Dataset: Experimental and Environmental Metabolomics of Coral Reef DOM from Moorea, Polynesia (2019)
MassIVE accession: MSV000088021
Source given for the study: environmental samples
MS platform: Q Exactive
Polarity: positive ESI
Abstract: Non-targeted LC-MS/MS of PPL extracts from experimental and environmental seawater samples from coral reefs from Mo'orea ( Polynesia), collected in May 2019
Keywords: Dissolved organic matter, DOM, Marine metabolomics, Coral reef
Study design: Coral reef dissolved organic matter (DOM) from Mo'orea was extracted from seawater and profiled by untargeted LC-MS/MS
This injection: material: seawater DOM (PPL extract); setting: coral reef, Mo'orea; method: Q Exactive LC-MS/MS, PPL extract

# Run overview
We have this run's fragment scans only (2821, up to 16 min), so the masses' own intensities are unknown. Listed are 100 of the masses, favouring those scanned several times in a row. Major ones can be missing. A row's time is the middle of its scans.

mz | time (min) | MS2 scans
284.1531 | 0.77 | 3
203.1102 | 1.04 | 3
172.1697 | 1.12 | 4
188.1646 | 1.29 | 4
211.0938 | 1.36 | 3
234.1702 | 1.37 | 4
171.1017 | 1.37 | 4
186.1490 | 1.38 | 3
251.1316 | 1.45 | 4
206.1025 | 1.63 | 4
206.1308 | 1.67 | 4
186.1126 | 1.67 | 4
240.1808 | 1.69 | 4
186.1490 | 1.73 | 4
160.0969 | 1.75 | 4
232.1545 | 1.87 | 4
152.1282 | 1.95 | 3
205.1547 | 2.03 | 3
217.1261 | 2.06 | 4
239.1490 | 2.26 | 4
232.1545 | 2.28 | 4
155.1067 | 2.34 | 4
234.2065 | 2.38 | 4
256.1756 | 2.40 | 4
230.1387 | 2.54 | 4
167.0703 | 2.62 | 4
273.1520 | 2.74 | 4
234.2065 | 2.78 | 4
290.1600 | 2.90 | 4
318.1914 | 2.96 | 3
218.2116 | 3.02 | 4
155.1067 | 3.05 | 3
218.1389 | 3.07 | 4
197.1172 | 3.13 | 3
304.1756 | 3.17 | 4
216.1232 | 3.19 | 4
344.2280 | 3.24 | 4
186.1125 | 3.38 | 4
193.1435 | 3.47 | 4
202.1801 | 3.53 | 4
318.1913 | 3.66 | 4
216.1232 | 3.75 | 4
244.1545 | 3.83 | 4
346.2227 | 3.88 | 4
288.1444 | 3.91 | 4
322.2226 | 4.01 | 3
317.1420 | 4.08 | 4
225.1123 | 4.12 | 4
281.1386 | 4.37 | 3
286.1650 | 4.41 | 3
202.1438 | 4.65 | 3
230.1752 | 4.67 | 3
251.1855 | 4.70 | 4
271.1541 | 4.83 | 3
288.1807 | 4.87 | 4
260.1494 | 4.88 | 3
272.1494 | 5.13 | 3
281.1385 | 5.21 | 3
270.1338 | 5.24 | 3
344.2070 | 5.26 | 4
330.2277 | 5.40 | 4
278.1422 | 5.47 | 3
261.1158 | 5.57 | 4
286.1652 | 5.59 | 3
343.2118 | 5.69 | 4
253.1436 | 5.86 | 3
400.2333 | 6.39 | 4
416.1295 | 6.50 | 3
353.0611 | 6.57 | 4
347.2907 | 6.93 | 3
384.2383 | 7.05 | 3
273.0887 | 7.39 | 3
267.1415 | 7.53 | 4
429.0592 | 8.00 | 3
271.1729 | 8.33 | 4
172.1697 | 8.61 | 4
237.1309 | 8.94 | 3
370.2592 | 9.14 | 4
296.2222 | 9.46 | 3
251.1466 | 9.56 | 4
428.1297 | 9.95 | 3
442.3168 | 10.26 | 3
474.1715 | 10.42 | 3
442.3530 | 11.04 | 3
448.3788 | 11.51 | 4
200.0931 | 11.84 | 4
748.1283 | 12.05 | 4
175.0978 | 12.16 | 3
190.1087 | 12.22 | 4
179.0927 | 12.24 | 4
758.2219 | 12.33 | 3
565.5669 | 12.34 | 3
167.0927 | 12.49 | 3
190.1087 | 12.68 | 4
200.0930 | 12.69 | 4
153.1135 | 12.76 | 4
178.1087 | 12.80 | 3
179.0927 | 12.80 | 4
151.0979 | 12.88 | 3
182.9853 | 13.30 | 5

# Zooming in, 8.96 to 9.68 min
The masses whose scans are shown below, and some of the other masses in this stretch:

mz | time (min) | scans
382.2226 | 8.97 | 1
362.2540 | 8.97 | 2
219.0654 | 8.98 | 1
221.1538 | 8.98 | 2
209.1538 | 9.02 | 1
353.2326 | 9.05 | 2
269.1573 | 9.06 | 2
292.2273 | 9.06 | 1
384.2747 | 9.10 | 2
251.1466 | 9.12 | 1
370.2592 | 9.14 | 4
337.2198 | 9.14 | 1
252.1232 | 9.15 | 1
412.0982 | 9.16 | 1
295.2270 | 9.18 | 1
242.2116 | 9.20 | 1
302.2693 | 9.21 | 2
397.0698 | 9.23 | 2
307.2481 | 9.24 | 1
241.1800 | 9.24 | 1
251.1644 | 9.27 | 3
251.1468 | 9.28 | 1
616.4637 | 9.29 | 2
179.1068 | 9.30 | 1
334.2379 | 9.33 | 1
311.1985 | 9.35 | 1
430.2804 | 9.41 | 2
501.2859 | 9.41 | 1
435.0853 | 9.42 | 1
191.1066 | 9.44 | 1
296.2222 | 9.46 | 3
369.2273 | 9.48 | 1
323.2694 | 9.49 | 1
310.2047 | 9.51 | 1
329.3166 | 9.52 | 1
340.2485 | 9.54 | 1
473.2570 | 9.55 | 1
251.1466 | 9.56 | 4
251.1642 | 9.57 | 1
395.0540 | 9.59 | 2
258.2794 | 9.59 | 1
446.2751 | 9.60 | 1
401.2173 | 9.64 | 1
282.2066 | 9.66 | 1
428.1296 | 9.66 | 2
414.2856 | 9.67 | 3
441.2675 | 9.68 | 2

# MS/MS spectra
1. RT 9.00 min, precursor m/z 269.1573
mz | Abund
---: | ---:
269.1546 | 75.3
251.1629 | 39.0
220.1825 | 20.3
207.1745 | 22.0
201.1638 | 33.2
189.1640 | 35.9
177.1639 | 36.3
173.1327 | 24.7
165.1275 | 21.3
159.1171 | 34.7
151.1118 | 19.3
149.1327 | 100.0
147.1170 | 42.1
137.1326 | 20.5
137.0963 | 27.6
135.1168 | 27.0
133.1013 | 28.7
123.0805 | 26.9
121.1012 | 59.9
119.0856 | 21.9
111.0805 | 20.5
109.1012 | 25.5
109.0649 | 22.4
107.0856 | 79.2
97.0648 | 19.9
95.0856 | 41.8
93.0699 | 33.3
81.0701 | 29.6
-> Fragments with one fitting formula: 165.1275 C11H17O+, 151.1118 C10H15O+, 149.1327 C11H17+, 147.1170 C11H15+, 137.1326 C10H17+, 137.0963 C9H13O+, 135.1168 C10H15+, 119.0856 C9H11+, 111.0805 C7H11O+, 109.1012 C8H13+, 109.0649 C7H9O+, 107.0856 C8H11+, 97.0648 C6H9O+, 95.0856 C7H11+, 93.0699 C7H9+, 81.0701 C6H9+.

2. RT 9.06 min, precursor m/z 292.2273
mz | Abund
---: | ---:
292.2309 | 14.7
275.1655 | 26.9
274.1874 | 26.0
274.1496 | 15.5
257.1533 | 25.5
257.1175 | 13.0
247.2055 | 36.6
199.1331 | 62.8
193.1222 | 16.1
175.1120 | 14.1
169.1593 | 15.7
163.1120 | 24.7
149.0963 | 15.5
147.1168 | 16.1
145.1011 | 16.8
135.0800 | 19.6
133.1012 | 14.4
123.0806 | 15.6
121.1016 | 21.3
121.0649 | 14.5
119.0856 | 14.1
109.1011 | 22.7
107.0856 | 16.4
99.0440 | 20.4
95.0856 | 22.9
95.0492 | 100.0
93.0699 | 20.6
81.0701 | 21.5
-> Ion formula C18H30NO2+; adduct and structure open. (p = 0.99).
Assigned peaks: 81.0701 C6H9+ | 93.0699 C7H9+ | 95.0492 C6H7O+ | 95.0856 C7H11+ | 99.0440 C5H7O2+ | 107.0856 C8H11+ | 109.1011 C8H13+ | 119.0856 C9H11+ | 121.0649 C8H9O+ | 145.1011 C11H13+ | 147.1168 C11H15+ | 163.1120 C11H15O+ | 169.1593 C11H21O+ | 175.1120 C12H15O+ | 193.1222 C12H17O2+ loss of C6H13N | 247.2055 C17H27O+ loss of CH3NO

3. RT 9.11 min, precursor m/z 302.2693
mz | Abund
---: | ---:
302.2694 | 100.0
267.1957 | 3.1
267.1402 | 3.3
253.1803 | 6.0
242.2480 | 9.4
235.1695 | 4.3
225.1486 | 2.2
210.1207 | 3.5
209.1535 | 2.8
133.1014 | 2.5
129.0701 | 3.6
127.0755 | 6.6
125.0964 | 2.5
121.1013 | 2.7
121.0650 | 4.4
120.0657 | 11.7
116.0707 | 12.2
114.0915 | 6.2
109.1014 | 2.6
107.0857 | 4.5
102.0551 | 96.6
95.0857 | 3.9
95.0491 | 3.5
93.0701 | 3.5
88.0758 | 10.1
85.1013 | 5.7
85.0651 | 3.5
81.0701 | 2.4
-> [M+H]+ of C17H35NO3; probably CCCCCCCCCCCCCNC(C(=O)O)C(C)O or a near isomer. (p = 0.75).
Candidates for C17H35NO3 [M+H]+, with the chance of each: CCCCCCCCCCCCCNC(C(=O)O)C(C)O 21% | none of these 79%
Assigned peaks: 85.1013 C6H13+ | 88.0758 C4H10NO+ | 102.0551 C4H8NO2+ | 107.0857 C8H11+ | 114.0915 C6H12NO+ | 116.0707 C5H10NO2+ | 120.0657 C4H10NO3+ | 121.0650 C8H9O+ | 127.0755 C7H11O2+ | 242.2480 C15H32NO+ loss of C2H4O2 | 302.2694 precursor

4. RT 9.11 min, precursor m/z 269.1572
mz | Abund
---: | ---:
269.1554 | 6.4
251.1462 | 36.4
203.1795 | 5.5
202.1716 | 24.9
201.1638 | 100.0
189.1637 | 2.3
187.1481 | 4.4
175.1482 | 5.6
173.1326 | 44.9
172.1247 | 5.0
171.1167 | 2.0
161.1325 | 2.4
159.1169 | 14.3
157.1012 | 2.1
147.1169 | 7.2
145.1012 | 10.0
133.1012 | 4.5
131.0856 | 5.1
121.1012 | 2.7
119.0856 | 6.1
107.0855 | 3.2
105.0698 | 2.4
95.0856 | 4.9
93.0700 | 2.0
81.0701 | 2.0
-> Best ion formula, uncertain: C15H25O2S+. (p = 0.88).
Assigned peaks: 95.0856 C7H11+ | 119.0856 C9H11+ | 131.0856 C10H11+ | 145.1012 C11H13+ | 147.1169 C11H15+ | 159.1169 C12H15+ | 173.1326 C13H17+ | 175.1482 C13H19+ loss of C2H6O2S | 187.1481 C14H19+ | 201.1638 C15H21+ | 202.1716 C15H22+• | 203.1795 C15H23+ loss of H2O2S | 251.1462 C15H23OS+ loss of H2O | 269.1554 precursor

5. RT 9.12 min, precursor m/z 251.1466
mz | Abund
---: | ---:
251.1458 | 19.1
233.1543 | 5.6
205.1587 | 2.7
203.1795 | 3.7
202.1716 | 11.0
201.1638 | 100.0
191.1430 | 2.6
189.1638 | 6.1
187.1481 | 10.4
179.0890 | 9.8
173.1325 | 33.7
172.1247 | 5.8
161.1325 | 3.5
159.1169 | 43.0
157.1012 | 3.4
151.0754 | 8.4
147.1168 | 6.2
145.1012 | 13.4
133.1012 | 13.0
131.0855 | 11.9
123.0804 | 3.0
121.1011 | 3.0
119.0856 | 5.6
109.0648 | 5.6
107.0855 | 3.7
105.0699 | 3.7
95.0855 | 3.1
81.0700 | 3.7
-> Best ion formula, uncertain: C15H23OS+. (p = 0.66).
Assigned peaks: 109.0648 C7H9O+ | 119.0856 C9H11+ | 131.0855 C10H11+ | 145.1012 C11H13+ | 147.1168 C11H15+ | 159.1169 C12H15+ loss of C3H8OS | 173.1325 C13H17+ loss of C2H6OS | 179.0890 C11H15S+ loss of C4H8O | 187.1481 C14H19+ loss of CH4OS | 189.1638 C14H21+ loss of CH2OS | 201.1638 C15H21+ loss of H2OS | 202.1716 C15H22+• | 251.1458 precursor

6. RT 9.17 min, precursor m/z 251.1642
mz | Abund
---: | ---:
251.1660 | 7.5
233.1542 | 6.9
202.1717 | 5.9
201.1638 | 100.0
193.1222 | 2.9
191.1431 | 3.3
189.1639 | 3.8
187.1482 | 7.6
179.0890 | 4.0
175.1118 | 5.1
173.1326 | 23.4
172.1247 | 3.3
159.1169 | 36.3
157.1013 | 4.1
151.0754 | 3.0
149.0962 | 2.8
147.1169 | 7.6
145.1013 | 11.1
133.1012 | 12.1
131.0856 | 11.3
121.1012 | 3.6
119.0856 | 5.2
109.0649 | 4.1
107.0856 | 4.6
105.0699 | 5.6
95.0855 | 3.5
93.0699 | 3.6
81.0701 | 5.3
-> Ion formula C15H23O3+; adduct and structure open.

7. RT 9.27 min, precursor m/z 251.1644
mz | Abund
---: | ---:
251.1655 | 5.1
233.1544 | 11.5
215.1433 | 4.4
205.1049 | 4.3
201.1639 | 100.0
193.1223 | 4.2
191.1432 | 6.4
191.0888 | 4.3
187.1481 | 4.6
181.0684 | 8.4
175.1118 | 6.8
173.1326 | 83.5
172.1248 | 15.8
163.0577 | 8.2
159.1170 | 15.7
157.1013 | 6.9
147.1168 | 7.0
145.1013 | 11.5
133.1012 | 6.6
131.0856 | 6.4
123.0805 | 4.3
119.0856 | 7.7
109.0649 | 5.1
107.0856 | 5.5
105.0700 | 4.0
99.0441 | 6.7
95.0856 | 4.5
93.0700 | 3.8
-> Ion formula C15H23O3+; adduct and structure open. (p = 1.00).
Assigned peaks: 95.0856 C7H11+ | 99.0441 C5H7O2+ | 105.0700 C8H9+ | 107.0856 C8H11+ | 109.0649 C7H9O+ | 119.0856 C9H11+ | 131.0856 C10H11+ | 145.1013 C11H13+ | 147.1168 C11H15+ | 157.1013 C12H13+ | 159.1170 C12H15+ loss of C3H8O3 | 172.1248 C13H16+• | 173.1326 C13H17+ loss of C2H6O3 | 175.1118 C12H15O+ loss of C3H8O2 | 187.1481 C14H19+ loss of CH2O2 + H2O | 191.1432 C13H19O+ loss of C2H4O2 | 193.1223 C12H17O2+ loss of C3H6O | 215.1433 C15H19O+ loss of 2 H2O | 233.1544 C15H21O2+ loss of H2O | 251.1655 precursor

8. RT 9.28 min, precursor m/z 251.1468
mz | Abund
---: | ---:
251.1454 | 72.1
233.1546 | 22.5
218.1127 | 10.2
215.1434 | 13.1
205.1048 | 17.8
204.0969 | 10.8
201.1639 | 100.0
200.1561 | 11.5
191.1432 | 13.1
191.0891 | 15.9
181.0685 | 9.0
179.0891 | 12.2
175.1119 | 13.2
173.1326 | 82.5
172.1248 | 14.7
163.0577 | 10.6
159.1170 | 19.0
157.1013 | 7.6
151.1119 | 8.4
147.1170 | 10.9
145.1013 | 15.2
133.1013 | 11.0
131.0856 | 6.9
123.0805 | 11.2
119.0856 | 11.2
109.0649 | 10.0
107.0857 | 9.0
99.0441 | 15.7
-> Best ion formula, uncertain: C15H23OS+. A better scan would help confirm this. (p = 0.85).
Assigned peaks: 107.0857 C8H11+ | 109.0649 C7H9O+ | 119.0856 C9H11+ | 131.0856 C10H11+ | 145.1013 C11H13+ | 147.1170 C11H15+ | 151.1119 C10H15O+ | 157.1013 C12H13+ | 159.1170 C12H15+ loss of C3H8OS | 163.0577 C10H11S+ loss of C5H12O | 172.1248 C13H16+• | 173.1326 C13H17+ loss of C2H6OS | 175.1119 C12H15O+ loss of C3H8S | 179.0891 C11H15S+ loss of C4H8O | 181.0685 C10H13OS+ loss of C5H10 | 191.0891 C12H15S+ loss of C3H8O | 191.1432 C13H19O+ loss of C2H4S | 200.1561 C15H20+• | 201.1639 C15H21+ loss of H2OS | 204.0969 C13H16S+• | 205.1048 C13H17S+ loss of C2H6O | 215.1434 C15H19O+ | 218.1127 C14H18S+• | 251.1454 precursor

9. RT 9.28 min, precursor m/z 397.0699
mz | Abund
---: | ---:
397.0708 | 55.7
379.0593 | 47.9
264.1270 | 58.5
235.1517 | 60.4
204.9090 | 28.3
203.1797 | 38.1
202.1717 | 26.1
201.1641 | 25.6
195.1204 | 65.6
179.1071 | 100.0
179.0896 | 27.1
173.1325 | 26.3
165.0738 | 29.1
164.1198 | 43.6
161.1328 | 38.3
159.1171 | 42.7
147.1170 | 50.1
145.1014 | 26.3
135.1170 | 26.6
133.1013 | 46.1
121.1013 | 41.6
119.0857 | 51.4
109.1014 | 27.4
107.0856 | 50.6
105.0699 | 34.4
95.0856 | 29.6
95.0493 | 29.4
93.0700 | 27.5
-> Mass differences fit H2O to 379.0593. Fragments with one fitting formula: 173.1325 C13H17+, 161.1328 C12H17+, 159.1171 C12H15+, 147.1170 C11H15+, 145.1014 C11H13+, 135.1170 C10H15+, 119.0857 C9H11+, 109.1014 C8H13+, 107.0856 C8H11+, 105.0699 C8H9+, 95.0856 C7H11+, 95.0493 C6H7O+, 93.0700 C7H9+.

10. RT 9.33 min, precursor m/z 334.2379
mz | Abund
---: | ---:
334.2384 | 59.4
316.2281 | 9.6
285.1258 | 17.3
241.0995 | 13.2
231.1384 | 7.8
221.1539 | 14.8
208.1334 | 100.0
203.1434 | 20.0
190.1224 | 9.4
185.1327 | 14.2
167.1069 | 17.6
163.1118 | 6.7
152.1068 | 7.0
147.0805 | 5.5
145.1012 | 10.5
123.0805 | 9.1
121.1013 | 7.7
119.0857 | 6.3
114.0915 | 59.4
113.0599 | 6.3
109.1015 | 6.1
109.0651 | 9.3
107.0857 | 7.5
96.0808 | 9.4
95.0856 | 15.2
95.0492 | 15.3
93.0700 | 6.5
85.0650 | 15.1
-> Ion formula C20H32NO3+; adduct and structure open. (p = 1.00).
Assigned peaks: 85.0650 C5H9O+ | 93.0700 C7H9+ | 95.0492 C6H7O+ | 95.0856 C7H11+ | 96.0808 C6H10N+ | 107.0857 C8H11+ | 109.0651 C7H9O+ | 109.1015 C8H13+ | 113.0599 C6H9O2+ | 114.0915 C6H12NO+ | 119.0857 C9H11+ | 145.1012 C11H13+ | 147.0805 C10H11O+ | 152.1068 C9H14NO+ | 163.1118 C11H15O+ | 167.1069 C10H15O2+ | 185.1327 C14H17+ | 190.1224 C12H16NO+ | 203.1434 C14H19O+ | 208.1334 C12H18NO2+ | 221.1539 C14H21O2+ | 231.1384 C15H19O2+ | 316.2281 C20H30NO2+ loss of H2O | 334.2384 precursor

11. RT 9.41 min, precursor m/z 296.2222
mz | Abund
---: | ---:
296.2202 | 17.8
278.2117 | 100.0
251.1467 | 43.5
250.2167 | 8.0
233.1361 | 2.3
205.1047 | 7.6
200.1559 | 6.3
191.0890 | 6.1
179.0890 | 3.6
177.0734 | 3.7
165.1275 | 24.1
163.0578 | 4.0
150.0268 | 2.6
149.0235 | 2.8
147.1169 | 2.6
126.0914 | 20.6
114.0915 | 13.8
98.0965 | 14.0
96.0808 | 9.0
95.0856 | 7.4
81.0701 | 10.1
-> Ion formula C17H30NO3+; adduct and structure open. A better scan would help confirm this. (p = 0.98).
Assigned peaks: 81.0701 C6H9+ | 95.0856 C7H11+ | 96.0808 C6H10N+ | 98.0965 C6H12N+ | 114.0915 C6H12NO+ | 126.0914 C7H12NO+ | 165.1275 C11H17O+ | 250.2167 C16H28NO+ loss of CH2O2 | 278.2117 C17H28NO2+ loss of H2O | 296.2202 precursor

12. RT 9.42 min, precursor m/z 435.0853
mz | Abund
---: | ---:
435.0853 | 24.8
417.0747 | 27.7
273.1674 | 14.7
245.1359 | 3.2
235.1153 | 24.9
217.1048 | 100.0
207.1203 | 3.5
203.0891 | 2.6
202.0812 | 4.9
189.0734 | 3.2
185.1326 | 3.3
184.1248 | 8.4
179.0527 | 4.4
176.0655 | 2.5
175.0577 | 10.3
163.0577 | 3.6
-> Mass differences fit H2O to 417.0747. Tentative formulas, best first: C19H19N2O8S+ 0.43.

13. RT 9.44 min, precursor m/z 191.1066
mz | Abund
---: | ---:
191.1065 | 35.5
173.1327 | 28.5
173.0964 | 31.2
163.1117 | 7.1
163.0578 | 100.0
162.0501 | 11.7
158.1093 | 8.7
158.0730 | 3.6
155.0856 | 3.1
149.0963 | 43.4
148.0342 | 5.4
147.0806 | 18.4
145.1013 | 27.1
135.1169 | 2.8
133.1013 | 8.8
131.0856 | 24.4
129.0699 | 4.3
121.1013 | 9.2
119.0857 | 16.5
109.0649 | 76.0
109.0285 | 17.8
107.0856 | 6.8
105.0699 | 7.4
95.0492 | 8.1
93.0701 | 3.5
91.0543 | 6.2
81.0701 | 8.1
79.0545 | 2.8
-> Ion formula C12H15O2+; adduct and structure open. (p = 1.00).
Assigned peaks: 81.0701 C6H9+ | 91.0543 C7H7+ | 95.0492 C6H7O+ loss of C6H8O | 105.0699 C8H9+ loss of C4H6O2 | 107.0856 C8H11+ loss of C4H4O2 | 109.0285 C6H5O2+ loss of C6H10 | 109.0649 C7H9O+ loss of C5H6O | 119.0857 C9H11+ loss of C3H4O2 | 129.0699 C10H9+ loss of C2H6O2 | 131.0856 C10H11+ loss of C2H4O2 | 145.1013 C11H13+ loss of CH2O2 | 147.0806 C10H11O+ loss of C2H4O | 163.1117 C11H15O+ loss of CO | 173.0964 C12H13O+ loss of H2O | 191.1065 precursor

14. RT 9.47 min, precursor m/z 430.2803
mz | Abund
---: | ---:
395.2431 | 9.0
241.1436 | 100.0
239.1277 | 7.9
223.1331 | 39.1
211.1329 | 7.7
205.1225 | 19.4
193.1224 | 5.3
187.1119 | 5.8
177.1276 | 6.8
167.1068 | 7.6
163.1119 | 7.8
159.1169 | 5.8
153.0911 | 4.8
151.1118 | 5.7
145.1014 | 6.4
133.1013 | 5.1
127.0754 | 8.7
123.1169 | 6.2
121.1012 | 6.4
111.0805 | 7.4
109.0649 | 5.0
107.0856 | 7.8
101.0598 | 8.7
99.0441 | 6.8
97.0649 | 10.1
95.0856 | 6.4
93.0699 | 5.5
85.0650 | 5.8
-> Likely formula C22H36O7 ([M+NH4]+, ion C22H40NO7+). (p = 0.99).
Assigned peaks: 85.0650 C5H9O+ | 93.0699 C7H9+ | 95.0856 C7H11+ | 97.0649 C6H9O+ | 99.0441 C5H7O2+ | 101.0598 C5H9O2+ | 107.0856 C8H11+ | 109.0649 C7H9O+ | 111.0805 C7H11O+ | 123.1169 C9H15+ | 127.0754 C7H11O2+ | 145.1014 C11H13+ | 151.1118 C10H15O+ | 153.0911 C9H13O2+ | 159.1169 C12H15+ | 163.1119 C11H15O+ | 167.1068 C10H15O2+ | 177.1276 C12H17O+ | 187.1119 C13H15O+ | 193.1224 C12H17O2+ | 205.1225 C13H17O2+ | 211.1329 C12H19O3+ | 223.1331 C13H19O3+ | 239.1277 C13H19O4+ | 241.1436 C13H21O4+ | 395.2431 C22H35O6+ loss of H2O + NH3

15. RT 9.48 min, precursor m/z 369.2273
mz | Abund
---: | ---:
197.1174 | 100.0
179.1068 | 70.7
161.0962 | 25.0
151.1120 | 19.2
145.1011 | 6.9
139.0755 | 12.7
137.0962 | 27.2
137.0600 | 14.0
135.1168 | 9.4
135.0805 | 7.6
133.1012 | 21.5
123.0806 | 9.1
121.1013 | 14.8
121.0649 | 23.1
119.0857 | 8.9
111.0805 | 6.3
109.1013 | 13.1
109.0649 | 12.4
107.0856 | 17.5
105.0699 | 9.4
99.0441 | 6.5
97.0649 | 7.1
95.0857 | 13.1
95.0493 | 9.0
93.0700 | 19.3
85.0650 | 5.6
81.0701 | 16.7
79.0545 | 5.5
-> Ion formula C20H33O6+; adduct and structure open. (p = 0.99).
Assigned peaks: 79.0545 C6H7+ | 81.0701 C6H9+ | 85.0650 C5H9O+ | 93.0700 C7H9+ | 95.0493 C6H7O+ | 95.0857 C7H11+ | 97.0649 C6H9O+ | 99.0441 C5H7O2+ | 105.0699 C8H9+ | 107.0856 C8H11+ | 109.0649 C7H9O+ | 109.1013 C8H13+ | 111.0805 C7H11O+ | 119.0857 C9H11+ | 121.0649 C8H9O+ | 135.1168 C10H15+ | 137.0600 C8H9O2+ | 137.0962 C9H13O+ | 139.0755 C8H11O2+ | 145.1011 C11H13+ | 151.1120 C10H15O+ | 161.0962 C11H13O+ | 179.1068 C11H15O2+ | 197.1174 C11H17O3+

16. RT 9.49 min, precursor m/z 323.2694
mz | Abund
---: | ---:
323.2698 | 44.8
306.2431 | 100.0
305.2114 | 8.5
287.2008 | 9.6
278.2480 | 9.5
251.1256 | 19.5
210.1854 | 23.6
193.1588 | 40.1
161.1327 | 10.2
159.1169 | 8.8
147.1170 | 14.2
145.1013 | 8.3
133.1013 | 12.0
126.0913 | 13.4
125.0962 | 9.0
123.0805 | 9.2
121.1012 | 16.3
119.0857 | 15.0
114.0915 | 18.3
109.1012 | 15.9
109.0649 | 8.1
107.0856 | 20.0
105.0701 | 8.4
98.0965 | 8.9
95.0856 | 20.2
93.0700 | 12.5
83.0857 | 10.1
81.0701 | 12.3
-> Ion formula C19H35N2O2+; adduct and structure open. (p = 0.96).
Assigned peaks: 81.0701 C6H9+ | 83.0857 C6H11+ | 93.0700 C7H9+ | 95.0856 C7H11+ | 98.0965 C6H12N+ | 105.0701 C8H9+ | 107.0856 C8H11+ | 109.0649 C7H9O+ | 109.1012 C8H13+ | 114.0915 C6H12NO+ | 119.0857 C9H11+ | 125.0962 C8H13O+ | 126.0913 C7H12NO+ | 145.1013 C11H13+ | 147.1170 C11H15+ | 159.1169 C12H15+ | 161.1327 C12H17+ | 193.1588 C13H21O+ | 210.1854 C13H24NO+ | 278.2480 C18H32NO+ loss of CH3NO | 306.2431 C19H32NO2+ loss of NH3 | 323.2698 precursor

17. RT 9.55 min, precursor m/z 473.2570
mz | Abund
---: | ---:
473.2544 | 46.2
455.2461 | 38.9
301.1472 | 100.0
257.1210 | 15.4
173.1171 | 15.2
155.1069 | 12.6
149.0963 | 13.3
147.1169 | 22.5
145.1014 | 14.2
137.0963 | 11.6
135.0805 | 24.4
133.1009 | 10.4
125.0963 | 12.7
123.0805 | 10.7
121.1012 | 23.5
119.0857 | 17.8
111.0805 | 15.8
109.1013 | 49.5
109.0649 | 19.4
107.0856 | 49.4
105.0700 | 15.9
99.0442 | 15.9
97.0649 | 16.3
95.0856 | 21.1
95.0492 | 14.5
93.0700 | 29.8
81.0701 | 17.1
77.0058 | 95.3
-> Formula only (level 4): ion C24H41O7S+; adduct uncertain.
Assigned peaks: 77.0058 C2H5OS+ | 81.0701 C6H9+ | 93.0700 C7H9+ | 95.0492 C6H7O+ | 95.0856 C7H11+ | 97.0649 C6H9O+ | 99.0442 C5H7O2+ | 105.0700 C8H9+ | 107.0856 C8H11+ | 109.0649 C7H9O+ | 109.1013 C8H13+ | 111.0805 C7H11O+ | 119.0857 C9H11+ | 125.0963 C8H13O+ | 137.0963 C9H13O+ | 145.1014 C11H13+ | 147.1169 C11H15+ | 155.1069 C9H15O2+ | 173.1171 C9H17O3+ | 257.1210 C13H21O3S+ | 301.1472 C15H25O4S+ | 455.2461 C24H39O6S+ loss of H2O | 473.2544 precursor

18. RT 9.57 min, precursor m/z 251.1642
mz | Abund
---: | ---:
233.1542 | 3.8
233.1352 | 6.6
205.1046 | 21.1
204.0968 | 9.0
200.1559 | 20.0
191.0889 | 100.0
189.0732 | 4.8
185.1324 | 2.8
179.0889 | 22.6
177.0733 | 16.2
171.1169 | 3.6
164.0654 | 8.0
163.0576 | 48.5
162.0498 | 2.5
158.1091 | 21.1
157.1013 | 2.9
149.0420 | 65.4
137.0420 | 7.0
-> Best ion formula, uncertain: C15H23O3+. A better scan would help confirm this. Much of the strong signal is not assigned to this ion.

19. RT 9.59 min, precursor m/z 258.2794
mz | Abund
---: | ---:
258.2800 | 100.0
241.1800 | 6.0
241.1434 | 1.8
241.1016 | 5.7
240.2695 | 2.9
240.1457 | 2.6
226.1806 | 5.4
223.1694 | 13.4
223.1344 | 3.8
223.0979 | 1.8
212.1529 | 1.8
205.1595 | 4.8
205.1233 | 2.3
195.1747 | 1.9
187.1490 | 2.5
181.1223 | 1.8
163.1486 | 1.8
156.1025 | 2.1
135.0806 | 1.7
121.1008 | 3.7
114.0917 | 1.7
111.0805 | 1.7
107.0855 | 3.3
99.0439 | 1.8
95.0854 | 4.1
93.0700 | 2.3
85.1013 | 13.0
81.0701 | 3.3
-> Best ion formula, uncertain: C16H36NO+.

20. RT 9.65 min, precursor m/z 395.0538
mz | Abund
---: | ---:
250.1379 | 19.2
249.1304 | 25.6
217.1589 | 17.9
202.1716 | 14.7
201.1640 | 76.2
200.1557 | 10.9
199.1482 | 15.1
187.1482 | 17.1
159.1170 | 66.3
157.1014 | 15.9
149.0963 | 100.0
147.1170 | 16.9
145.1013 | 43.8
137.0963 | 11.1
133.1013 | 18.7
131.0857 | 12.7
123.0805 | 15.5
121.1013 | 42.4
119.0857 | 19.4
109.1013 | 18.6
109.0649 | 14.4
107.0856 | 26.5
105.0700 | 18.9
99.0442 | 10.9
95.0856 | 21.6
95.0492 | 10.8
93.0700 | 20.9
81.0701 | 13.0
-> Fragments with one fitting formula: 159.1170 C12H15+, 157.1014 C12H13+, 147.1170 C11H15+, 145.1013 C11H13+, 137.0963 C9H13O+, 131.0857 C10H11+, 119.0857 C9H11+, 109.1013 C8H13+, 109.0649 C7H9O+, 107.0856 C8H11+, 105.0700 C8H9+, 99.0442 C5H7O2+, 95.0856 C7H11+, 95.0492 C6H7O+, 93.0700 C7H9+, 81.0701 C6H9+.

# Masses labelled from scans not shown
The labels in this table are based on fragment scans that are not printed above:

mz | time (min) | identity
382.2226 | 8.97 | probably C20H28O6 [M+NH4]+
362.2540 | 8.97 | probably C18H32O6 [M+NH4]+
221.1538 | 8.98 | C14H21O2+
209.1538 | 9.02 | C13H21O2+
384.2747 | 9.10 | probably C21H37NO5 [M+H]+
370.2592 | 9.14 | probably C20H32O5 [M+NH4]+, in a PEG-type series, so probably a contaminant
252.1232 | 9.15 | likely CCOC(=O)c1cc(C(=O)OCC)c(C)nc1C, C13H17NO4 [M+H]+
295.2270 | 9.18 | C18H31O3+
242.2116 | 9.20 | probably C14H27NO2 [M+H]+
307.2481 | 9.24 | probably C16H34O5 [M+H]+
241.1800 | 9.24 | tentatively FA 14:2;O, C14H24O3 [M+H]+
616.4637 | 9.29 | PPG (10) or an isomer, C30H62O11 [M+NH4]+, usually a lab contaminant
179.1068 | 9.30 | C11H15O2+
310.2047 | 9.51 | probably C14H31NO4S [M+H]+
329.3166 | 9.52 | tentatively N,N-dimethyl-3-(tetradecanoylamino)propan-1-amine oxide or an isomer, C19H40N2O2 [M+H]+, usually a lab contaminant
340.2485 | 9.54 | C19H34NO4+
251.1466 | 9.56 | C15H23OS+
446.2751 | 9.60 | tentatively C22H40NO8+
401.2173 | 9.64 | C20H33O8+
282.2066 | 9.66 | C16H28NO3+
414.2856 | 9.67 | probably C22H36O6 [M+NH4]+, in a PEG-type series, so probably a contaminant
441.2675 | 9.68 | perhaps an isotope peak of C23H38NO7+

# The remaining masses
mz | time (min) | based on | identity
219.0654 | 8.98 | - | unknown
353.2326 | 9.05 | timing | probably [M+H]+ of the molecule that gives 370.2592 (C20H32O5), in a PEG-type series, so probably a contaminant
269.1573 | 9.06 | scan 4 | tentatively C15H25O2S+
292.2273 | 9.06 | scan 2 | C18H30NO2+
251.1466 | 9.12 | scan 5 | tentatively C15H23OS+
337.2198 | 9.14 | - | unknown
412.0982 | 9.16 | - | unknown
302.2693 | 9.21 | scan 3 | likely CCCCCCCCCCCCCNC(C(=O)O)C(C)O or an isomer, C17H35NO3 [M+H]+
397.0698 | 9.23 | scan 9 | unknown
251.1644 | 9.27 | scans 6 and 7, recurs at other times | probably C15H23O3+ (perhaps background, or a peak's tail)
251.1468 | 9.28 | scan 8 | tentatively C15H23OS+
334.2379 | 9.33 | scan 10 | C20H32NO3+
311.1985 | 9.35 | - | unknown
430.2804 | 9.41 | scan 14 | probably C22H36O7 [M+NH4]+
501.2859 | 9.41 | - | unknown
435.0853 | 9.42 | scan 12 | unknown
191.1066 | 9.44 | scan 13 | C12H15O2+
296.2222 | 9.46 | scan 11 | probably C17H30NO3+
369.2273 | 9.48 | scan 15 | C20H33O6+
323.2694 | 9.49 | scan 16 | C19H35N2O2+
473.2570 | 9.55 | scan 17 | C24H41O7S+
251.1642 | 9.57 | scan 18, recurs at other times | tentatively C15H23O3+ (the spectrum may be mixed) (perhaps background, or a peak's tail)
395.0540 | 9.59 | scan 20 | unknown
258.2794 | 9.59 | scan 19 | tentatively C16H36NO+
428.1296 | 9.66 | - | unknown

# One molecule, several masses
- At 9.14 min, 2 masses probably come from one molecule, C20H32O5, in a PEG-type series, so probably a contaminant: 370.2592 [M+NH4]+ and 353.2326 [M+H]+.